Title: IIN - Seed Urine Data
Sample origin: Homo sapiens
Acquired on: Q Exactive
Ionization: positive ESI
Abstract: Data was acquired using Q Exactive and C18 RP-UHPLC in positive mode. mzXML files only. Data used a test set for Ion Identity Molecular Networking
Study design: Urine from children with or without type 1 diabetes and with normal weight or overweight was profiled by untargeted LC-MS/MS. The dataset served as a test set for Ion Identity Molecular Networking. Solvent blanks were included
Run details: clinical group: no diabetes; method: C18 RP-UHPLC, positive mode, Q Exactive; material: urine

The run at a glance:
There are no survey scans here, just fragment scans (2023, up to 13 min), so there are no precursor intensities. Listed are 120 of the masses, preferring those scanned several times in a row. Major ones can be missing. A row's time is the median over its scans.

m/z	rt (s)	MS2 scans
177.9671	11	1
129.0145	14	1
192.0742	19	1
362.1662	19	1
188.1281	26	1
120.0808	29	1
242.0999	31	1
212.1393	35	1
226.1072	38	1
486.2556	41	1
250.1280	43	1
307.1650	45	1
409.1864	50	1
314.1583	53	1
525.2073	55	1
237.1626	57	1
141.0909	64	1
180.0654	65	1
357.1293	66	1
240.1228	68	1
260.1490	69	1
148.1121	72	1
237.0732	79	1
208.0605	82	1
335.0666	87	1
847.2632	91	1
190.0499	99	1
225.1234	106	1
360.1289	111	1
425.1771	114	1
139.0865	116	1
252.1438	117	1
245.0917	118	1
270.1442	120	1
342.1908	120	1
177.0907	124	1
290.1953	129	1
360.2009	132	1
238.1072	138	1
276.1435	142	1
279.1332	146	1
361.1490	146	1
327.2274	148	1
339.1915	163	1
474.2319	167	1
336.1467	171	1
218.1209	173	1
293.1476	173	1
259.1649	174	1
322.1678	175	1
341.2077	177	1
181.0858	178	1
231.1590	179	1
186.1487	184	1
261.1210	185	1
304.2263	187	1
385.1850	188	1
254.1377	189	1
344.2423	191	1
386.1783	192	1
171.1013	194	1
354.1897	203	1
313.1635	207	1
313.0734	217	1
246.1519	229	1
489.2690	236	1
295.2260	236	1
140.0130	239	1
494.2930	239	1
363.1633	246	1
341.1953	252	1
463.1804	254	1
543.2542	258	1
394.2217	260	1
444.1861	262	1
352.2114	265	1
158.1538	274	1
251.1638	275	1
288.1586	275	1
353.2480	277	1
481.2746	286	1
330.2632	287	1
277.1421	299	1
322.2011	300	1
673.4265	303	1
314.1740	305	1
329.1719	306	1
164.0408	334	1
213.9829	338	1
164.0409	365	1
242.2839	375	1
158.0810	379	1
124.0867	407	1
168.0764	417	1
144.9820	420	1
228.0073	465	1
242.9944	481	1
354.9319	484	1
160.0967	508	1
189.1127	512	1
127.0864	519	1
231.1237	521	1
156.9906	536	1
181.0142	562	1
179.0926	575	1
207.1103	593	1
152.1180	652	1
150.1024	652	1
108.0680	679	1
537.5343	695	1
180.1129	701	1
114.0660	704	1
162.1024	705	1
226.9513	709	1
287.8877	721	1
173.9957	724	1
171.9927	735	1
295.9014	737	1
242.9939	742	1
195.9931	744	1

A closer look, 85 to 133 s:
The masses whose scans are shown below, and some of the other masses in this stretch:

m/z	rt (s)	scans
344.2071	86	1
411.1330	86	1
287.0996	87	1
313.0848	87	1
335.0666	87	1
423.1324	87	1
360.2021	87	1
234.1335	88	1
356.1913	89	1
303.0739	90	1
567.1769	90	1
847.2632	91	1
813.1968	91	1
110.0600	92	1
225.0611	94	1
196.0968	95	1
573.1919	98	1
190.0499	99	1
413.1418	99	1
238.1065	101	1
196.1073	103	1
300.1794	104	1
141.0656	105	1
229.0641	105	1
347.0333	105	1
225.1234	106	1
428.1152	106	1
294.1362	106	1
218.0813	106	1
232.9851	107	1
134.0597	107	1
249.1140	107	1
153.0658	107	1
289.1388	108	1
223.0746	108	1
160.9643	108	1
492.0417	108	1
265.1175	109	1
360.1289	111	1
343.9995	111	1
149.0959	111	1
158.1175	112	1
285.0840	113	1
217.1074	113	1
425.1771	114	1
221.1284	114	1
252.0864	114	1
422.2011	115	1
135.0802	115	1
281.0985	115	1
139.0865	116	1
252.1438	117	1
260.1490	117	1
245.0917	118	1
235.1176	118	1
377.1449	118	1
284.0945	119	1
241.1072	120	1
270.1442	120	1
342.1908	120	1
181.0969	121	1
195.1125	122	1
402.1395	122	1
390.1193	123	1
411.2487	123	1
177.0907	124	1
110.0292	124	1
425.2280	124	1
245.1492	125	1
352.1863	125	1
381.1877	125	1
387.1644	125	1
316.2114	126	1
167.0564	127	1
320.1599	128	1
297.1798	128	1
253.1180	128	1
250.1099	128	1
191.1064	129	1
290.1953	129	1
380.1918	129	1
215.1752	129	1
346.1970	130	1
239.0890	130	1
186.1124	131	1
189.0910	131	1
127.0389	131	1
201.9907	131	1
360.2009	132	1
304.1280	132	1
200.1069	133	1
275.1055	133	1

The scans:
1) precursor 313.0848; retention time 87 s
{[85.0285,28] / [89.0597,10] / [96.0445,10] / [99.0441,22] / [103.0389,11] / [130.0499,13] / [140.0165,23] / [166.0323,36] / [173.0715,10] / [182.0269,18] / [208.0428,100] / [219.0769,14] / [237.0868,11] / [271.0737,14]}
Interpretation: [M+H]+ of C13H16N2O5S; best candidate, uncertain: Acetaminophen mercapturate, CC(=O)Nc1ccc(O)c(SCC(NC(C)=O)C(=O)O)c1. Confidence 0.68. Class: Carboxylic acids and derivatives.
Assigned peaks:
- 85.0285 C4H5O2+
- 89.0597 C4H9O2+
- 96.0445 C5H6NO+
- 99.0441 C5H7O2+
- 103.0389 C4H7O3+
- 130.0499 C5H8NO3+
- 140.0165 C6H6NOS+
- 166.0323 C8H8NOS+
- 173.0715 C10H9N2O+
- 182.0269 C8H8NO2S+
- 208.0428 C10H10NO2S+
- 219.0769 C11H11N2O3+
- 237.0868 C11H13N2O4+
- 271.0737 C11H15N2O4S+
Structure candidates for C13H16N2O5S [M+H]+, most likely first:
- Acetaminophen mercapturate, CC(=O)Nc1ccc(O)c(SCC(NC(C)=O)C(=O)O)c1 68%
- none of these 32%

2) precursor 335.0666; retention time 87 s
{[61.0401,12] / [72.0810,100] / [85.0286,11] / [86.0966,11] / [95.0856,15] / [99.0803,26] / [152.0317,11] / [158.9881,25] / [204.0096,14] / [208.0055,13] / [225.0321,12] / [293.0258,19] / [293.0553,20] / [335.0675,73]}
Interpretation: Appears at about the same time as scan 1, and together they fit one molecule, C13H16N2O5S, as [M+H]+ there and [M+Na]+ here. [M+Na]+ of C13H16N2O5S; best candidate, uncertain: Acetaminophen mercapturate, CC(=O)Nc1ccc(O)c(SCC(NC(C)=O)C(=O)O)c1. This ion alone may not settle the call. Confidence 0.62.
Assigned peaks:
- 72.0810 C4H10N+
- 85.0286 C4H5O2+
- 86.0966 C5H12N+
- 95.0856 C7H11+
- 99.0803 C6H11O+
- 152.0317 C5H7NNaO3+
- 158.9881 C7H4NaOS+
- 204.0096 C8H7NNaO2S+
- 208.0055 C9H6NO3S+
- 225.0321 C9H9N2O3S+
- 293.0553 C11H14N2NaO4S+
- 335.0675 C13H16N2NaO5S+ (precursor)

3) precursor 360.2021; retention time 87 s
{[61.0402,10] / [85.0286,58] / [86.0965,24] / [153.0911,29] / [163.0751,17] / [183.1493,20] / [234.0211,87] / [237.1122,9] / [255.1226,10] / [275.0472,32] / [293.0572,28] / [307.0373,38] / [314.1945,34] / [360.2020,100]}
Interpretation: Ion formula C17H30NO7+; adduct and structure open. A better scan would help confirm this.

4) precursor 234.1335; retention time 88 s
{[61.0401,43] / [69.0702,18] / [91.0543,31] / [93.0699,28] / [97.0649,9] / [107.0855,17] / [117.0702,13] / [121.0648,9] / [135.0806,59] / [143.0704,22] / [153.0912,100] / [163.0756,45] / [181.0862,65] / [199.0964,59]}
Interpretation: Likely formula C10H16O5 ([M+NH4]+, ion C10H20NO5+). Confidence 0.91.
Assigned peaks:
- 69.0702 C5H9+
- 91.0543 C7H7+
- 93.0699 C7H9+
- 97.0649 C6H9O+
- 107.0855 C8H11+
- 117.0702 C9H9+
- 121.0648 C8H9O+
- 135.0806 C9H11O+
- 143.0704 C7H11O3+
- 153.0912 C9H13O2+
- 163.0756 C10H11O2+
- 181.0862 C10H13O3+
- 199.0964 C10H15O4+

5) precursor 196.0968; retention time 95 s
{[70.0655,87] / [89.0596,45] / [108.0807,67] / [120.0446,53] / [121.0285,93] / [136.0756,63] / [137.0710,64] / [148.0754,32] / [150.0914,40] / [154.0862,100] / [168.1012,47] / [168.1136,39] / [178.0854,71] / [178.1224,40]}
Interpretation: Likely formula C10H13NO3 ([M+H]+, ion C10H14NO3+). Confidence 0.85.
Assigned peaks:
- 70.0655 C4H8N+
- 89.0596 C4H9O2+
- 108.0807 C7H10N+
- 120.0446 C7H6NO+
- 121.0285 C7H5O2+
- 136.0756 C8H10NO+
- 148.0754 C9H10NO+
- 150.0914 C9H12NO+
- 154.0862 C8H12NO2+
- 168.1012 C9H14NO2+
- 178.0854 C10H12NO2+
Structure candidates for C10H13NO3 [M+H]+, most likely first:
- N-Acetyldopamine, CC(=O)NCCc1ccc(O)c(O)c1 14%
- none of these 86%

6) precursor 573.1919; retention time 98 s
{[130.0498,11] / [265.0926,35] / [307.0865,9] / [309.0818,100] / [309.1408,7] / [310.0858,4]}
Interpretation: Ranked ion formulas (unconfirmed): C24H33N2O14+ 0.55. Under C24H33N2O14+: peaks explained: 309.0818 C11H17O10+, 265.0926 C10H17O8+, 130.0498 C5H8NO3+.

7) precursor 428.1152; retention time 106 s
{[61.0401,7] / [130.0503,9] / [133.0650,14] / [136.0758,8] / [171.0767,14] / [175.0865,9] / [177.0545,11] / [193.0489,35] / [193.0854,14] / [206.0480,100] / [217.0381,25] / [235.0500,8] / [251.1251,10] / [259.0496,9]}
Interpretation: Ion formula probably C16H23NNaO11+. This ion alone may not settle the call.

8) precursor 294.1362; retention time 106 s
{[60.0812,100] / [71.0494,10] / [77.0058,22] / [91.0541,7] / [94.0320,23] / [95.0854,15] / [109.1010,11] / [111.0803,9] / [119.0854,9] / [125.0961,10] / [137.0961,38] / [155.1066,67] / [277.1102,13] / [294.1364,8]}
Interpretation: Ion formula probably C12H24NO5S+. A better scan would help confirm this. Confidence 0.88.
Assigned peaks:
- 60.0812 C3H10N+
- 71.0494 C4H7O+
- 77.0058 C2H5OS+
- 91.0541 C7H7+
- 94.0320 C2H8NOS+
- 95.0854 C7H11+
- 109.1010 C8H13+
- 111.0803 C7H11O+
- 119.0854 C9H11+
- 125.0961 C8H13O+
- 137.0961 C9H13O+
- 155.1066 C9H15O2+
- 277.1102 C12H21O5S+
- 294.1364 C12H24NO5S+ (precursor)

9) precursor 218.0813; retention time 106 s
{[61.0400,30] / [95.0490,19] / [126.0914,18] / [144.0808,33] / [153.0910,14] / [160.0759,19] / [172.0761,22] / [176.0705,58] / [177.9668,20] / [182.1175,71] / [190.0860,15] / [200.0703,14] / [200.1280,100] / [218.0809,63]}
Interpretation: Ion formula C12H12NO3+; adduct and structure open.

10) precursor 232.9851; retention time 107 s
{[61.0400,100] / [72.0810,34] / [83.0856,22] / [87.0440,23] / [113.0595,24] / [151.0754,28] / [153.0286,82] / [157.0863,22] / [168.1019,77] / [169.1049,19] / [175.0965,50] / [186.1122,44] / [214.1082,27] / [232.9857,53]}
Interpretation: Precursor loses SO3 to 153.0286.

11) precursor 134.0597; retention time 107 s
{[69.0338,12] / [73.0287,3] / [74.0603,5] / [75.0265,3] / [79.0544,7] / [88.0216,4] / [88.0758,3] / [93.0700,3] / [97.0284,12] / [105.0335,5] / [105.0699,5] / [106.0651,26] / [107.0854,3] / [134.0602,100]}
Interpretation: Likely formula C8H7NO ([M+H]+, ion C8H8NO+). Confidence 0.80.
Assigned peaks:
- 69.0338 C4H5O+
- 79.0544 C6H7+
- 105.0335 C7H5O+
- 106.0651 C7H8N+
- 134.0602 C8H8NO+ (precursor)
Structure candidates for C8H7NO [M+H]+, most likely first:
- 2-Oxindole, O=C1Cc2ccccc2N1 19%
- 3-hydroxyindole, Oc1c[nH]c2ccccc12 13%
- Mandelonitrile, N#CC(O)c1ccccc1 7%
- 5-hydroxyindole, Oc1ccc2[nH]ccc2c1 3%
- none of these 58%

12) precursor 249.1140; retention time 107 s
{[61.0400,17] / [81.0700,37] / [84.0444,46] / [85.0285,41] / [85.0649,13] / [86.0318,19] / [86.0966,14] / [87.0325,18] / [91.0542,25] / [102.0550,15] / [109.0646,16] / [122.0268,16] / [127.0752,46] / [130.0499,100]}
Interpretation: Low-mass fragments fit 91.0542 C7H7+, 85.0649 C5H9O+, 85.0285 C4H5O2+, 81.0700 C6H9+. Possible markers: 91.0542 (benzyl or tropylium).

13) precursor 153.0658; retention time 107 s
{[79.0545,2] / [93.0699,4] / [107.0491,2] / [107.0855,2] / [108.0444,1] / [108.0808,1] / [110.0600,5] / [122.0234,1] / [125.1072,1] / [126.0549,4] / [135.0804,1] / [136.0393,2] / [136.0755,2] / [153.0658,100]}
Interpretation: [M+H]+ of C7H8N2O2; best candidate, uncertain: N1-Methyl-2-pyridone-5-carboxamide, Cn1cc(C(N)=O)ccc1=O. Confidence 0.62.
Assigned peaks:
- 79.0545 C6H7+
- 108.0444 C6H6NO+
- 110.0600 C6H8NO+
- 122.0234 C6H4NO2+
- 126.0549 C6H8NO2+
- 136.0393 C7H6NO2+
- 153.0658 C7H9N2O2+ (precursor)
Structure candidates for C7H8N2O2 [M+H]+, most likely first:
- N1-Methyl-2-pyridone-5-carboxamide, Cn1cc(C(N)=O)ccc1=O 62%
- none of these 38%

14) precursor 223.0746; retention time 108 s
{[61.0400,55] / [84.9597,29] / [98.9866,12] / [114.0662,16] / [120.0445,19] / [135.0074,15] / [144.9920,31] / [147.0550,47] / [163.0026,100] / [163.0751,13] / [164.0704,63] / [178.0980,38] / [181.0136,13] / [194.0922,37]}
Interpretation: Ion formula probably C7H15N2O4S+. A better scan would help confirm this. Some main peaks are unassigned, so the spectrum may be mixed.

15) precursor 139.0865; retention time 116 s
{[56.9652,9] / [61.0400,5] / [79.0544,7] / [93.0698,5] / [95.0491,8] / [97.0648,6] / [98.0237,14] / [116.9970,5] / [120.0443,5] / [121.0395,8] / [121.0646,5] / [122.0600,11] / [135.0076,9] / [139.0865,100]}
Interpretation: Likely formula C7H10N2O ([M+H]+, ion C7H11N2O+).

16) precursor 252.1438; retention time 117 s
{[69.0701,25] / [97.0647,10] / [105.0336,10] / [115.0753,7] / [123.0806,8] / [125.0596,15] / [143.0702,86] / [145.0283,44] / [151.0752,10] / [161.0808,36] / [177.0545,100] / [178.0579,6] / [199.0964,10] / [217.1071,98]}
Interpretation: Likely formula C10H18O6 ([M+NH4]+, ion C10H22NO6+). Confidence 1.00. Class: Hydroxy acids and derivatives.
Assigned peaks:
- 69.0701 C5H9+
- 97.0647 C6H9O+
- 105.0336 C7H5O+
- 115.0753 C6H11O2+
- 123.0806 C8H11O+
- 125.0596 C7H9O2+
- 143.0702 C7H11O3+
- 151.0752 C9H11O2+
- 161.0808 C7H13O4+
- 199.0964 C10H15O4+
- 217.1071 C10H17O5+
Structure candidates for C10H18O6 [M+NH4]+, most likely first:
- 7-(2,3-dihydroxypropoxy)-7-oxoheptanoic acid, O=C(O)CCCCCC(=O)OCC(O)CO (in silico) 7%
- O=C(O)CCCCCC(=O)OC(CO)CO (in silico) 3%
- none of these 90%

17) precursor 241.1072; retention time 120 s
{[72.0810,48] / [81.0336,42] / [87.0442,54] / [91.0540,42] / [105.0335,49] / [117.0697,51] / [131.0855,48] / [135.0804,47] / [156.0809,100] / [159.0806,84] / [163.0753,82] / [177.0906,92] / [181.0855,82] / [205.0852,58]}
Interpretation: Precursor loses 2 H2O to 205.0852, C2H4O2 to 181.0855, CH2O2 + H2O to 177.0906. Low-mass fragments fit 156.0809 C11H10N+, 135.0804 C9H11O+, 131.0855 C10H11+, 117.0697 C9H9+, 91.0540 C7H7+, 87.0442 C4H7O2+, 81.0336 C5H5O+, 72.0810 C4H10N+. Possible markers: 91.0540 (benzyl or tropylium).

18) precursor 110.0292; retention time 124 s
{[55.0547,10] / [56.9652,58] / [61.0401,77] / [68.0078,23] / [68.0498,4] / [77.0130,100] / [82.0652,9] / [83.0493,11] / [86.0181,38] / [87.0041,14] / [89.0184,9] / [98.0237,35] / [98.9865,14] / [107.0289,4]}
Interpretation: Not annotated.

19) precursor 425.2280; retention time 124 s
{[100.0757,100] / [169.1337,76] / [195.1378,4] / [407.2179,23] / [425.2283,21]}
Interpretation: Precursor loses H2O to 407.2179. Ranked ion formulas (unconfirmed): C21H33N2O7+ 0.85. If right, neutral C21H32N2O7, [M+H]+. Under C21H33N2O7+: fragment formulas: 407.2179 C21H31N2O6+, 195.1378 C12H19O2+, 169.1337 C9H17N2O+, 100.0757 C5H10NO+.

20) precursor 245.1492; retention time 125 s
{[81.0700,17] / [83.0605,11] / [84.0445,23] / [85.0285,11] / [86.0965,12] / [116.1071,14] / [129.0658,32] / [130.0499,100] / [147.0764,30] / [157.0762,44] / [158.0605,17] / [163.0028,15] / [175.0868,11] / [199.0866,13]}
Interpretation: [M+H]+ of C11H20N2O4; best candidate, uncertain: isocaproylglutamine, CC(C)CCC(=O)NC(CCC(N)=O)C(=O)O. Confidence 0.62. Class: Carboxylic acids and derivatives.
Assigned peaks:
- 81.0700 C6H9+
- 83.0605 C4H7N2+
- 84.0445 C4H6NO+
- 85.0285 C4H5O2+
- 86.0965 C5H12N+
- 116.1071 C6H14NO+
- 129.0658 C5H9N2O2+
- 130.0499 C5H8NO3+
- 147.0764 C5H11N2O3+
- 157.0762 C10H9N2+
- 175.0868 C10H11N2O+
Structure candidates for C11H20N2O4 [M+H]+, most likely first:
- isocaproylglutamine, CC(C)CCC(=O)NC(CCC(N)=O)C(=O)O 62%
- hexanoylglutamine, CCCCCC(=O)NC(CCC(N)=O)C(=O)O 17%
- none of these 21%

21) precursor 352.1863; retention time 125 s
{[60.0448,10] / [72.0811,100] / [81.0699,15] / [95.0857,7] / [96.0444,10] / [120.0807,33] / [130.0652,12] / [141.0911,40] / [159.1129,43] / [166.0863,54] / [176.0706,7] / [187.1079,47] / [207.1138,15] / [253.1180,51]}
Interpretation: [M+H]+ of C17H25N3O5; probably Val-Ser-Phe, CC(C)C(N)C(=O)NC(CO)C(=O)NC(Cc1ccccc1)C(=O)O or a near isomer. Confidence 0.72. Class: Polypeptides.
Assigned peaks:
- 60.0448 C2H6NO+
- 72.0811 C4H10N+
- 81.0699 C6H9+
- 95.0857 C7H11+
- 96.0444 C5H6NO+
- 120.0807 C8H10N+
- 130.0652 C9H8N+
- 141.0911 C8H13O2+
- 159.1129 C7H15N2O2+
- 166.0863 C9H12NO2+
- 176.0706 C10H10NO2+
- 187.1079 C8H15N2O3+
- 207.1138 C11H15N2O2+
- 253.1180 C12H17N2O4+

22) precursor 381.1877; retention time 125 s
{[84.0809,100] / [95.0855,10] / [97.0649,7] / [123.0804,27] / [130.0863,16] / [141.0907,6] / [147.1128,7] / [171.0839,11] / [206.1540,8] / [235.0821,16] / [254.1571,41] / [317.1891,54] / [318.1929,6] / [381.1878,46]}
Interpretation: Low-mass fragments fit 147.1128 C6H15N2O2+, 130.0863 C6H12NO2+, 123.0804 C8H11O+, 97.0649 C6H9O+, 95.0855 C7H11+, 84.0809 C5H10N+. Possible markers: 84.0809 (lysine or pipecolate immonium). Ranked ion formulas (unconfirmed): C16H33N2O4S2+ 0.22.

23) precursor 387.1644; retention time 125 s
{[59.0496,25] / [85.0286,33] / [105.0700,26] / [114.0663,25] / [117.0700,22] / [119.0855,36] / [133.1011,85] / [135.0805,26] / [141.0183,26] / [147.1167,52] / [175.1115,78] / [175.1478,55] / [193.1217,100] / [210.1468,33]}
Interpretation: Ion formula probably C16H28NaO9+. This ion alone may not settle the call. Confidence 0.51.
Assigned peaks:
- 59.0496 C3H7O+
- 85.0286 C4H5O2+
- 105.0700 C8H9+
- 117.0700 C9H9+
- 119.0855 C9H11+
- 133.1011 C10H13+
- 135.0805 C9H11O+
- 141.0183 C6H5O4+
- 147.1167 C11H15+
- 175.1115 C12H15O+
- 175.1478 C13H19+
- 193.1217 C12H17O2+

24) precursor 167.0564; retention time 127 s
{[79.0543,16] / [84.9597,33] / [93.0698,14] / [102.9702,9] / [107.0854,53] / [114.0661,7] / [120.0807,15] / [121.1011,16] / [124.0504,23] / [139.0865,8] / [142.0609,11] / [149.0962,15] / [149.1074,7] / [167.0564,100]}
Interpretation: Likely formula C6H6N4O2 ([M+H]+, ion C6H7N4O2+).

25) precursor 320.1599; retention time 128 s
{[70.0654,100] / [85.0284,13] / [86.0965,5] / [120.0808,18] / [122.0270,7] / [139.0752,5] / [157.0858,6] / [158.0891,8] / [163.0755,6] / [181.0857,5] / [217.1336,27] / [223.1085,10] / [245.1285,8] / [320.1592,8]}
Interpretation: [M+H]+ of C16H21N3O4; probably Pro-Phe-Gly, O=C(O)CNC(=O)C(Cc1ccccc1)NC(=O)C1CCCN1 or a near isomer. Confidence 0.75. Class: Polypeptides.
Assigned peaks:
- 70.0654 C4H8N+
- 85.0284 C4H5O2+
- 86.0965 C5H12N+
- 120.0808 C8H10N+
- 139.0752 C8H11O2+
- 157.0858 C8H13O3+
- 163.0755 C10H11O2+
- 181.0857 C10H13O3+
- 217.1336 C13H17N2O+
- 223.1085 C11H15N2O3+
- 245.1285 C14H17N2O2+
- 320.1592 C16H22N3O4+ (precursor)

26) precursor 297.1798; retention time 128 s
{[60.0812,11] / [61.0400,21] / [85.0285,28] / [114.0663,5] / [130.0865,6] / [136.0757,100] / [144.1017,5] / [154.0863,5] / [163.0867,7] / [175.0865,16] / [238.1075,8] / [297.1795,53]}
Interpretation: Low-mass fragments fit 154.0863 C8H12NO2+, 136.0757 C8H10NO+, 130.0865 C6H12NO2+, 85.0285 C4H5O2+, 60.0812 C3H10N+. Possible markers: 136.0757 (tyrosine immonium), 85.0285 (the acylcarnitine marker). Ranked ion formulas (unconfirmed): C15H25N2O4+ 0.14.

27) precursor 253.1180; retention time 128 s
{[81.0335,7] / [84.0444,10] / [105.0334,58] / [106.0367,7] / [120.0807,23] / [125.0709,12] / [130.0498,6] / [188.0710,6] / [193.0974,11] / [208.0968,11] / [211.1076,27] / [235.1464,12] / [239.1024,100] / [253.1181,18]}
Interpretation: Likely formula C12H16N2O4 ([M+H]+, ion C12H17N2O4+). Confidence 0.71.
Assigned peaks:
- 81.0335 C5H5O+
- 84.0444 C4H6NO+
- 105.0334 C7H5O+
- 120.0807 C8H10N+
- 125.0709 C6H9N2O+
- 130.0498 C5H8NO3+
- 188.0710 C11H10NO2+
- 193.0974 C10H13N2O2+
- 208.0968 C11H14NO3+
- 211.1076 C10H15N2O3+
- 239.1024 C11H15N2O4+
- 253.1181 C12H17N2O4+ (precursor)

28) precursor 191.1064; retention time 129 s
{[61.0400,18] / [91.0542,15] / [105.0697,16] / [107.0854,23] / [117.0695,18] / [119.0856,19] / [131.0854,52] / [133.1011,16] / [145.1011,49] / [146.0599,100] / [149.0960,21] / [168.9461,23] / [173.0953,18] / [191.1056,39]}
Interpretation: Ion formula C12H15O2+; adduct and structure open. Confidence 0.99.
Assigned peaks:
- 91.0542 C7H7+
- 105.0697 C8H9+
- 107.0854 C8H11+
- 117.0695 C9H9+
- 119.0856 C9H11+
- 131.0854 C10H11+
- 133.1011 C10H13+
- 145.1011 C11H13+
- 149.0960 C10H13O+
- 173.0953 C12H13O+
- 191.1056 C12H15O2+ (precursor)

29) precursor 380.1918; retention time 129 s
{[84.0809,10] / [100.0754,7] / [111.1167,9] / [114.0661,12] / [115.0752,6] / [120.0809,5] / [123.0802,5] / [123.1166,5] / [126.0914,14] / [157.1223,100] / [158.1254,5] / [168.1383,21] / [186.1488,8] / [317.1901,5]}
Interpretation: Ion formula C16H30NO9+; adduct and structure open. A better scan would help confirm this. Confidence 0.93.
Assigned peaks:
- 111.1167 C8H15+
- 115.0752 C6H11O2+
- 123.0802 C8H11O+
- 123.1166 C9H15+
- 157.1223 C9H17O2+
- 168.1383 C10H18NO+
- 186.1488 C10H20NO2+

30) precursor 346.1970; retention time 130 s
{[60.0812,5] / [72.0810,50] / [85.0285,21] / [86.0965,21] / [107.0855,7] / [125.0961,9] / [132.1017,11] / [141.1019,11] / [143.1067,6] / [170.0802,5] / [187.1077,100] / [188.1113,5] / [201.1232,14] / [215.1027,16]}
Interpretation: Tentatively Asp-Val-Leu, CC(C)CC(NC(=O)C(NC(=O)C(N)CC(=O)O)C(C)C)C(=O)O or a related isomer (C15H27N3O6, [M+H]+). Confidence 0.50.
Assigned peaks:
- 60.0812 C3H10N+
- 72.0810 C4H10N+
- 85.0285 C4H5O2+
- 86.0965 C5H12N+
- 107.0855 C8H11+
- 125.0961 C8H13O+
- 132.1017 C6H14NO2+
- 141.1019 C7H13N2O+
- 143.1067 C8H15O2+
- 170.0802 C8H12NO3+
- 187.1077 C8H15N2O3+
- 201.1232 C9H17N2O3+
- 215.1027 C9H15N2O4+

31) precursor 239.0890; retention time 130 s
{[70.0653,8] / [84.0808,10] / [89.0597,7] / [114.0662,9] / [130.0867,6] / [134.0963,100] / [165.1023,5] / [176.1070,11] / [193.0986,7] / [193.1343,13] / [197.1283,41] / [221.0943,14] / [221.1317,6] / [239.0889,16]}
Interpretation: Ion formula probably C10H16NaO5+. The call may need more than this one scan. Some main peaks are unassigned, so the spectrum may be mixed.

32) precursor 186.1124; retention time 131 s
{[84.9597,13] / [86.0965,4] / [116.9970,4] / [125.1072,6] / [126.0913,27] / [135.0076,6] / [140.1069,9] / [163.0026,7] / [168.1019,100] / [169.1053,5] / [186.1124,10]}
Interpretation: Likely formula C9H15NO3 ([M+H]+, ion C9H16NO3+). Confidence 0.78.
Assigned peaks:
- 86.0965 C5H12N+
- 126.0913 C7H12NO+
- 140.1069 C8H14NO+
- 168.1019 C9H14NO2+
- 186.1124 C9H16NO3+ (precursor)

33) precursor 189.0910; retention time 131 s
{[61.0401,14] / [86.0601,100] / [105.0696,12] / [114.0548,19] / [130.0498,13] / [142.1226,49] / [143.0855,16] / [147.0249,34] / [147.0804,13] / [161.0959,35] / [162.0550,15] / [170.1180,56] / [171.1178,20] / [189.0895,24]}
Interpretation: Ion formula probably C12H13O2+. Some main peaks are unassigned, so the spectrum may be mixed.

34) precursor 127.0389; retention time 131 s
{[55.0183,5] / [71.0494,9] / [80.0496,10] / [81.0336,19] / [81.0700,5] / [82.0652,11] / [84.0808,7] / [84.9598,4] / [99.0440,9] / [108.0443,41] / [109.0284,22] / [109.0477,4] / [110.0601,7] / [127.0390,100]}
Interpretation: Precursor loses H2O to 109.0284, CO to 99.0440, CH2O2 to 81.0336. Low-mass fragments fit 109.0284 C6H5O2+, 99.0440 C5H7O2+, 81.0336 C5H5O+, 71.0494 C4H7O+, 55.0183 C3H3O+.

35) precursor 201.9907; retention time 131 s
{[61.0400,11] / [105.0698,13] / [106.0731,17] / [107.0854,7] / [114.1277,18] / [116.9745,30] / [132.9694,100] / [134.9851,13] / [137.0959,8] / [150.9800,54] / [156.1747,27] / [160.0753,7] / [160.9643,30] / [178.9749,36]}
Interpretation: Likely inorganic or metal-containing ion. Confidence 0.80.

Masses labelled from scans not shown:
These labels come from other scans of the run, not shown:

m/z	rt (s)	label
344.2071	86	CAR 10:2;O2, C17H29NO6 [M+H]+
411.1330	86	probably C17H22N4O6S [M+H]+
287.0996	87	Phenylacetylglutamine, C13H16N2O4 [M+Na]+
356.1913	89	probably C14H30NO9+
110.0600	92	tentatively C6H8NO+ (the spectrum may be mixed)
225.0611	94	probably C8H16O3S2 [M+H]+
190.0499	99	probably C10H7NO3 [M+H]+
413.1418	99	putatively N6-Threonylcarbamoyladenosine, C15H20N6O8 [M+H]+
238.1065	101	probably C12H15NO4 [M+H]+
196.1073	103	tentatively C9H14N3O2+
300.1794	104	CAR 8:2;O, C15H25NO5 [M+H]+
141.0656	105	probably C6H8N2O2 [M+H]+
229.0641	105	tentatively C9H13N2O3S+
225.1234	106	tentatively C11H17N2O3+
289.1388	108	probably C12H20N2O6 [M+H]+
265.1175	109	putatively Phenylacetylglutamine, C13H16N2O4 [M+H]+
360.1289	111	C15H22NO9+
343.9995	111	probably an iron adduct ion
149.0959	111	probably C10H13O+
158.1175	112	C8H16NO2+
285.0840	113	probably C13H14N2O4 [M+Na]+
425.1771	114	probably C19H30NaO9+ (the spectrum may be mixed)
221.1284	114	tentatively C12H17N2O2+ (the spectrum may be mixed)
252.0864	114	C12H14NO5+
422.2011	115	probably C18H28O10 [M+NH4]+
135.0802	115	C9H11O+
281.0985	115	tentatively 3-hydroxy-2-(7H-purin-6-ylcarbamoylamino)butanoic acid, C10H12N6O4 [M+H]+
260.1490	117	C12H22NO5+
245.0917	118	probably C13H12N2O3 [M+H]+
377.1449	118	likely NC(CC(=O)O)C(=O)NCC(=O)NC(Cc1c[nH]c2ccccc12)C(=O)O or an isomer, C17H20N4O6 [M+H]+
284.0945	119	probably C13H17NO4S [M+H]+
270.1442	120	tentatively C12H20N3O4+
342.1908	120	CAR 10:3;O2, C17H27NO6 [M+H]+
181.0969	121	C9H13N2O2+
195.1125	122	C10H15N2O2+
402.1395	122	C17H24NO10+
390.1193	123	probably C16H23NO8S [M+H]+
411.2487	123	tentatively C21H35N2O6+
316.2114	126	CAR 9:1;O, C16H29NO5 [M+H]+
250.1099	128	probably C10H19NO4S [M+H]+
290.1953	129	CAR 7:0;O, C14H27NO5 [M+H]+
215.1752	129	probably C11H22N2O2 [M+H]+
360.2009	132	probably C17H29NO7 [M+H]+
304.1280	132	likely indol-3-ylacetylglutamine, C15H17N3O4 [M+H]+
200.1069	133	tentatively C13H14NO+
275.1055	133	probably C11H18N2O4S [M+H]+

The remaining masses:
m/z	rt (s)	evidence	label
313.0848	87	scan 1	tentatively Acetaminophen mercapturate, C13H16N2O5S [M+H]+
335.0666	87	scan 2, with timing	probably [M+Na]+ of the molecule that gives 313.0848 (tentatively Acetaminophen mercapturate)
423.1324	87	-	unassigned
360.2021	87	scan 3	probably C17H30NO7+
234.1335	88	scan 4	probably C10H16O5 [M+NH4]+
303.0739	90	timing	probably [M+K]+ of the molecule that gives 287.0996 (Phenylacetylglutamine)
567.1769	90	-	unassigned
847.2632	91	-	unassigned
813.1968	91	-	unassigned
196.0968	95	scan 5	probably C10H13NO3 [M+H]+
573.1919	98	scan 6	unassigned
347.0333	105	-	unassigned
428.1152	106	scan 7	tentatively C16H23NNaO11+
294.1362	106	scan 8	tentatively C12H24NO5S+
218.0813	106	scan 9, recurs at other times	probably C12H12NO3+ (perhaps background, or a peak's tail)
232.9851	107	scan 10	unassigned
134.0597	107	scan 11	probably C8H7NO [M+H]+
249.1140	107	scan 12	unassigned
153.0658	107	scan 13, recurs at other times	tentatively N1-Methyl-2-pyridone-5-carboxamide, C7H8N2O2 [M+H]+ (perhaps background, or a peak's tail)
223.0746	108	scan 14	tentatively C7H15N2O4S+ (the spectrum may be mixed)
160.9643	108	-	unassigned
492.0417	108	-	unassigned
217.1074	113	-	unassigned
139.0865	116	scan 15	probably C7H10N2O [M+H]+
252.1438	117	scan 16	probably C10H18O6 [M+NH4]+
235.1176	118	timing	probably [M+H]+ of the molecule that gives 252.1438 (C10H18O6)
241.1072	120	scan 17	unassigned
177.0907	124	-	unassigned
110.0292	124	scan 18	unassigned
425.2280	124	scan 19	unassigned
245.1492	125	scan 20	tentatively isocaproylglutamine, C11H20N2O4 [M+H]+
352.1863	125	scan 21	likely Val-Ser-Phe or an isomer, C17H25N3O5 [M+H]+
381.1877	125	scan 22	unassigned
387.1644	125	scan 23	tentatively C16H28NaO9+
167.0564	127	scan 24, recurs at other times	probably C6H6N4O2 [M+H]+ (perhaps background, or a peak's tail)
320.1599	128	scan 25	likely Pro-Phe-Gly or an isomer, C16H21N3O4 [M+H]+
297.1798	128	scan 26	unassigned
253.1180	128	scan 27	probably C12H16N2O4 [M+H]+
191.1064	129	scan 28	C12H15O2+
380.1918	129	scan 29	probably C16H30NO9+
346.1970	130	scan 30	tentatively Asp-Val-Leu or an isomer, C15H27N3O6 [M+H]+
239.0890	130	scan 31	tentatively C10H16NaO5+ (the spectrum may be mixed)
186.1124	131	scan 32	probably C9H15NO3 [M+H]+
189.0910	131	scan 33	tentatively C12H13O2+ (the spectrum may be mixed)
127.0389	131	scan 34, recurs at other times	unassigned (perhaps background, or a peak's tail)
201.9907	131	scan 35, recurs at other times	probably an inorganic or metal-containing ion (perhaps background, or a peak's tail)

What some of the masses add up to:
- At 87 s, 2 masses probably come from one molecule, Phenylacetylglutamine (C13H16N2O4): 287.0996 [M+Na]+ and 303.0739 [M+K]+.
- At 87 s, 2 masses probably come from one molecule, tentatively Acetaminophen mercapturate (C13H16N2O5S): 313.0848 [M+H]+ and 335.0666 [M+Na]+.
- At 117 s, 2 masses probably come from one molecule, C10H18O6: 252.1438 [M+NH4]+ and 235.1176 [M+H]+.